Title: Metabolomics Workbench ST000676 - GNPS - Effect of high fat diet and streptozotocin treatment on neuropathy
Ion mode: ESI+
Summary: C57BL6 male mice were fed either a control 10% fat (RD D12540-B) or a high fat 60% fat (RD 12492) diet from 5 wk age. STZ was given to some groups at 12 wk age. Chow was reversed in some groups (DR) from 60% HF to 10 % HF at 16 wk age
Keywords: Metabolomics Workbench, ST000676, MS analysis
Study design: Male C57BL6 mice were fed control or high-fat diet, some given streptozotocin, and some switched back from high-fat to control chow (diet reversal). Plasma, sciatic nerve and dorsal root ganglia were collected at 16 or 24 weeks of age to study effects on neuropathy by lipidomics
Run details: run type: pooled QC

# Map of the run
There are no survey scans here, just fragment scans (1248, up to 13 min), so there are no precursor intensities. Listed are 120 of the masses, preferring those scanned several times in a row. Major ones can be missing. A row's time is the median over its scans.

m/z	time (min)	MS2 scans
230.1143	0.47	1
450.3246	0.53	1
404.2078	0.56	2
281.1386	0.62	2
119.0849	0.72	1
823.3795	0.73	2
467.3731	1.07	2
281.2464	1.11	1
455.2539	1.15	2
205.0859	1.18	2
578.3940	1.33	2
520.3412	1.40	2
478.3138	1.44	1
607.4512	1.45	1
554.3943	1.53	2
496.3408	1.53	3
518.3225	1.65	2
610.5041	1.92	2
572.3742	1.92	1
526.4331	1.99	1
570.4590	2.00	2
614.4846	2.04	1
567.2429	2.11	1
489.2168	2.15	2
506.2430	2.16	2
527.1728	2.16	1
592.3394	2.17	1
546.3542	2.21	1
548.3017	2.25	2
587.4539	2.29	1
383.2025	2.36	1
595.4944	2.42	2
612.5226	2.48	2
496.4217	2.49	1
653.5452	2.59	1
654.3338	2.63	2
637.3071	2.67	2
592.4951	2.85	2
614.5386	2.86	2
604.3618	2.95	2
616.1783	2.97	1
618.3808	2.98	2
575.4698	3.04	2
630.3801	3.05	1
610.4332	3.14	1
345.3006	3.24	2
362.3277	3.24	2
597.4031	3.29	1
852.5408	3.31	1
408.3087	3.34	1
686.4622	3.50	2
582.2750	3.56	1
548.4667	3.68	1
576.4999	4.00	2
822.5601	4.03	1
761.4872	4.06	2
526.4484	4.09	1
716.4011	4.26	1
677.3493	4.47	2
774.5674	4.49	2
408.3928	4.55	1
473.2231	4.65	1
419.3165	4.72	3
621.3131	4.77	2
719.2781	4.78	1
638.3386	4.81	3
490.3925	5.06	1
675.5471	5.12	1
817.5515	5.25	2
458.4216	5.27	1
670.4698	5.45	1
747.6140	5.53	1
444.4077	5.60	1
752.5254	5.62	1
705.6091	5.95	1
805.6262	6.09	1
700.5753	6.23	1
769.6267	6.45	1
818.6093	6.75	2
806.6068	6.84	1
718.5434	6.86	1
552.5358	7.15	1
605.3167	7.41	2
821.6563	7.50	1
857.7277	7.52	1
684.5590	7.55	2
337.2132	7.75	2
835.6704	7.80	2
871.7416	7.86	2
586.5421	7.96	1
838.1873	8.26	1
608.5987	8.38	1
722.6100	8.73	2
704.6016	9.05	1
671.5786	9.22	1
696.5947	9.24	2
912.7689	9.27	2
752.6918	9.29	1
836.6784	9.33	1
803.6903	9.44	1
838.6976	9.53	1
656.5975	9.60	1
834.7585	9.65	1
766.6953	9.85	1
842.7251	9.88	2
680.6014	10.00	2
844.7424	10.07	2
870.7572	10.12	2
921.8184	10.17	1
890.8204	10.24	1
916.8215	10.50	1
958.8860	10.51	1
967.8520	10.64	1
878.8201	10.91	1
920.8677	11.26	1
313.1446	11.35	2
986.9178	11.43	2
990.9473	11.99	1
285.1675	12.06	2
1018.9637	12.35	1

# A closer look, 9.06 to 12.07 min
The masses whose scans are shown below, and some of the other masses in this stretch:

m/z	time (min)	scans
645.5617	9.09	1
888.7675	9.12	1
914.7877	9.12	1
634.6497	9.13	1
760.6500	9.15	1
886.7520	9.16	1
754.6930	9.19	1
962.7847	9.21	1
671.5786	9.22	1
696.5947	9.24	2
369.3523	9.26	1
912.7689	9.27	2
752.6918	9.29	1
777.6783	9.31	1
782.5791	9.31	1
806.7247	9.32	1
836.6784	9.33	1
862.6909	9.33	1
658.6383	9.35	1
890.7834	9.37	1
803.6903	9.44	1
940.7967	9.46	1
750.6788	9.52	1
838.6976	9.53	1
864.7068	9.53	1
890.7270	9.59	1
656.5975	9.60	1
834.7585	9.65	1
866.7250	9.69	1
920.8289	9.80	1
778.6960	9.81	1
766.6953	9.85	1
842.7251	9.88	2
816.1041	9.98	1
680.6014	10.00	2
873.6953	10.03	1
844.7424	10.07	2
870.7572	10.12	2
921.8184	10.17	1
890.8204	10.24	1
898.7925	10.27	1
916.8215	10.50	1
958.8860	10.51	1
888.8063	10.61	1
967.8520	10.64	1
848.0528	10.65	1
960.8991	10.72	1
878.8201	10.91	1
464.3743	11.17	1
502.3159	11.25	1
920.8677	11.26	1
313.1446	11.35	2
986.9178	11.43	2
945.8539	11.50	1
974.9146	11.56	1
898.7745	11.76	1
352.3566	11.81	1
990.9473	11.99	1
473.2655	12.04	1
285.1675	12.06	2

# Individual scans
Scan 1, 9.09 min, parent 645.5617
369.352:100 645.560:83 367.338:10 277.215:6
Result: Peaks explained: 369.352 C27H45+, 367.338 C27H43+. Tentatively the lipid CE 18:4 (C45H72O2, [M+H]+). Confidence 0.60.

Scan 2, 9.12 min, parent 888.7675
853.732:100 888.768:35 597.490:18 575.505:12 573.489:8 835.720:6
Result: Likely formula C55H98O7 ([M+NH4]+, ion C55H102NO7+). Confidence 0.99. Class: Glycerolipids.

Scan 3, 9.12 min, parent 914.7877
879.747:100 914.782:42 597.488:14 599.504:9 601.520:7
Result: Precursor loses H2O + NH3 to 879.747. Best ion formula, uncertain: C57H104NO7+.

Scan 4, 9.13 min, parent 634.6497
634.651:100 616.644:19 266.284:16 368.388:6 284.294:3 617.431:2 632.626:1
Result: Ion formula C42H84NO2+; adduct and structure open. Confidence 1.00.

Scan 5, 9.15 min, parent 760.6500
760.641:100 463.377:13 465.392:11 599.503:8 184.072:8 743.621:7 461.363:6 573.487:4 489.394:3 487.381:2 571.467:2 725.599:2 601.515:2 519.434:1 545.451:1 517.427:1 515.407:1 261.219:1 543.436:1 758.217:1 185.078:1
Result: Lipid: TG 44:4 (C47H82O6, [M+NH4]+). Sum composition; the individual chains are not resolved.

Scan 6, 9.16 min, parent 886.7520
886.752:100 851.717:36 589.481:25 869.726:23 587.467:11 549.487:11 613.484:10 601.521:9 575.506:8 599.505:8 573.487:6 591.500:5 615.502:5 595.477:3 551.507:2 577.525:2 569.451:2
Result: Best ion formula, uncertain: C55H100NO7+.

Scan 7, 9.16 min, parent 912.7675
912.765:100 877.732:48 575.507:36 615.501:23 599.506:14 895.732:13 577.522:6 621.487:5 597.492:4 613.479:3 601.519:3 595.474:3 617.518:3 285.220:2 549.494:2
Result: Peaks explained: 877.732 C57H97O6+, 615.501 C39H67O5+, 599.506 C39H67O4+. Ion formula C57H102NO7+; adduct and structure open. Confidence 0.98. Class: Glycerolipids.

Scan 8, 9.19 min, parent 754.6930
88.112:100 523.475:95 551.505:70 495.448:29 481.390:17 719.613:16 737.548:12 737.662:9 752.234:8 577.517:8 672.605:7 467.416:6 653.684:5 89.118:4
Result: Ion formula C46H92NO6+; adduct and structure open. Confidence 0.99. Class: Glycerolipids.

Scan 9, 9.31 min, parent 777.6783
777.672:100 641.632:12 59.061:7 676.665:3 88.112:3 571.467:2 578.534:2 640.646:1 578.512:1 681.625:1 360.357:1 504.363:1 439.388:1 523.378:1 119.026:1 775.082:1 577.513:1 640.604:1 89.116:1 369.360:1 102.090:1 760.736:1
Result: By mass alone: 88.112 C5H14N+, 59.061 C2H7N2+.

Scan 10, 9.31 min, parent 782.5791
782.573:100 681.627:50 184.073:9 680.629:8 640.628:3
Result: Best ion formula, uncertain: C44H81NO8P+.

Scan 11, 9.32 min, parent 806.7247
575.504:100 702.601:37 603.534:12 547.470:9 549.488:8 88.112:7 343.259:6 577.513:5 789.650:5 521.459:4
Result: Assigned ions: 603.534 C39H71O4+, 575.504 C37H67O4+, 547.470 C35H63O4+. Likely formula C50H92O6 ([M+NH4]+, ion C50H96NO6+). Confidence 0.97. Class: Glycerolipids.

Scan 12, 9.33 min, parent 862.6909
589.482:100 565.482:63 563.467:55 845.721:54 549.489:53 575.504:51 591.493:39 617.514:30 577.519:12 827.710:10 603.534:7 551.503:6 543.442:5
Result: Fragments: 589.482 C37H65O5+, 565.482 C35H65O5+, 563.467 C35H63O5+. Best ion formula, uncertain: C55H92NO6+.

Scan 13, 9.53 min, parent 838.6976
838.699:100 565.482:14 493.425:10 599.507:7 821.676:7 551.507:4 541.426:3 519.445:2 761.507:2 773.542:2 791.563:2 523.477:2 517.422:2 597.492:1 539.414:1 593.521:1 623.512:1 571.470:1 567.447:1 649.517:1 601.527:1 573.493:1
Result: Fragment formulas: 599.507 C39H67O4+, 565.482 C35H65O5+, 493.425 C31H57O4+. The ion is best explained as C53H92NO6+.

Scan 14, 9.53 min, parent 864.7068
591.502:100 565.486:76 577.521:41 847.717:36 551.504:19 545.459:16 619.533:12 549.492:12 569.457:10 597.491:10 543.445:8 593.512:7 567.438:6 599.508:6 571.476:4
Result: Ion formula C55H94NO6+; adduct and structure open. Confidence 0.99. Class: Glycerolipids.

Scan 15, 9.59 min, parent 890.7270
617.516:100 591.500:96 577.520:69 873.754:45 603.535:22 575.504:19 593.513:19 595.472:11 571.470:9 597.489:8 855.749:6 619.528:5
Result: Ion formula C57H96NO6+; adduct and structure open. Confidence 0.99. Class: Glycerolipids.

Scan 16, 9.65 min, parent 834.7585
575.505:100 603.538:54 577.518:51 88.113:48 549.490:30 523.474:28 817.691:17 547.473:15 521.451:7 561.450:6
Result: Fragments: 603.538 C39H71O4+, 575.505 C37H67O4+. Ion formula C52H100NO6+; adduct and structure open. Confidence 0.92. Class: Glycerolipids.

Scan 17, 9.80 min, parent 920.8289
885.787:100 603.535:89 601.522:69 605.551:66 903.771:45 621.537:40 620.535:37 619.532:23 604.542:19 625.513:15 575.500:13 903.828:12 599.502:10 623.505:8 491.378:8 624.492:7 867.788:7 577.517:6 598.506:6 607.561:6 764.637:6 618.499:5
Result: Precursor loses H2O + NH3 to 885.787. Best ion formula, uncertain: C57H110NO7+.

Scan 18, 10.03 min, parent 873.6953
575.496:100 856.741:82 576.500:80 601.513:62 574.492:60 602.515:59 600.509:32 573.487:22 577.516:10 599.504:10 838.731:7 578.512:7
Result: Best ion formula, uncertain: C55H94NaO6+.

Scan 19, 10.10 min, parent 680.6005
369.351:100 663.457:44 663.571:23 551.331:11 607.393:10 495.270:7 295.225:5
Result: Precursor loses NH3 to 663.571. Likely formula C45H74O3 ([M+NH4]+, ion C45H78NO3+). Confidence 1.00. Class: Steroids and steroid derivatives.

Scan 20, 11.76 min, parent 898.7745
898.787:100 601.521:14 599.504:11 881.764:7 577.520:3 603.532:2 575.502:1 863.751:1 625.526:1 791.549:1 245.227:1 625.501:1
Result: Best ion formula, uncertain: C53H104NO9+. The call may need more than this one scan.

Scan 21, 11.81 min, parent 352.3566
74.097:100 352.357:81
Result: Best ion formula, uncertain: C23H46NO+. This scan alone may not settle the call. Confidence 0.71.

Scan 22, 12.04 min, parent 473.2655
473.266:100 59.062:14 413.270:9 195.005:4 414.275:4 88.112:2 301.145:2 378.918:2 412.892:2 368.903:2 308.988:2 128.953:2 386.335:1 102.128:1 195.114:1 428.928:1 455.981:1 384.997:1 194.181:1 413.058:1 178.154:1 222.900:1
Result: By mass alone: 102.128 C6H16N+, 88.112 C5H14N+.

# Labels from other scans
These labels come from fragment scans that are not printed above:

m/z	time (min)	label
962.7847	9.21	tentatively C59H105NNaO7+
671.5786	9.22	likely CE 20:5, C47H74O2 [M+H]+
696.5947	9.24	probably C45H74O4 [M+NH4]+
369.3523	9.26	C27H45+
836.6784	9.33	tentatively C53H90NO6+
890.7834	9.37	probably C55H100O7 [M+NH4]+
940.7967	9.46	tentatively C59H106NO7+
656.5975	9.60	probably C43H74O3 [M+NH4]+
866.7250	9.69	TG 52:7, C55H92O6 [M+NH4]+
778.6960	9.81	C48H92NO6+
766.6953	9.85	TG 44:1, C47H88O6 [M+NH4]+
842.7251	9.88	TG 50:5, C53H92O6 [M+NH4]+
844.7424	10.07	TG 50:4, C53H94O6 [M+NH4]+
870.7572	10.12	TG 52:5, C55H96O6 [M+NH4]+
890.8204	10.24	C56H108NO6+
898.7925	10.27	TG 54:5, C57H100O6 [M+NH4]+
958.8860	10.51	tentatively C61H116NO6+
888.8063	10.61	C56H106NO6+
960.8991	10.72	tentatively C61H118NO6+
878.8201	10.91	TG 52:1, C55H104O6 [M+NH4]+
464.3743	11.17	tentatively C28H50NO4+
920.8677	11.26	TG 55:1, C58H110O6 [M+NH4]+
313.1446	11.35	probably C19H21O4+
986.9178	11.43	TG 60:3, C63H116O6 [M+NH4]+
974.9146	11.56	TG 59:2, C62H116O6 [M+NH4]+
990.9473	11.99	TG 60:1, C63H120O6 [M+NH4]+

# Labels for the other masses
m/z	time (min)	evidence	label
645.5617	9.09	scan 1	tentatively CE 18:4, C45H72O2 [M+H]+
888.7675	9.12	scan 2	probably C55H98O7 [M+NH4]+
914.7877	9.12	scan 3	tentatively C57H104NO7+
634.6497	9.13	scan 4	C42H84NO2+
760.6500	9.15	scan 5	TG 44:4, C47H82O6 [M+NH4]+
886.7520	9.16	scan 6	tentatively C55H100NO7+
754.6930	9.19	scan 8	C46H92NO6+
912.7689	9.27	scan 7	C57H102NO7+
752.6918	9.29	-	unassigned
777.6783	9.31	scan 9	unassigned
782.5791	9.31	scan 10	tentatively C44H81NO8P+
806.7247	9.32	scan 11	probably C50H92O6 [M+NH4]+
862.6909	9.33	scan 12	tentatively C55H92NO6+
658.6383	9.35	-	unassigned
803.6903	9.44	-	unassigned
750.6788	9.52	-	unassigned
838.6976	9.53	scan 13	C53H92NO6+
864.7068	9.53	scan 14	C55H94NO6+
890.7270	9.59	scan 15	C57H96NO6+
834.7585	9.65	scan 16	C52H100NO6+
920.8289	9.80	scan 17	tentatively C57H110NO7+
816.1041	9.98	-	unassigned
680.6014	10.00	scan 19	probably C45H74O3 [M+NH4]+
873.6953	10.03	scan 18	tentatively C55H94NaO6+
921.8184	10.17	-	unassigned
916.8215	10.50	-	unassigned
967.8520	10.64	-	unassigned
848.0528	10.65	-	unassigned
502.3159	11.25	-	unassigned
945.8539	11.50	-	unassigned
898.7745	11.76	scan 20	tentatively C53H104NO9+
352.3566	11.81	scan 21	tentatively C23H46NO+
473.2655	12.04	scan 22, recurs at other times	unassigned (perhaps background, or a peak's tail)
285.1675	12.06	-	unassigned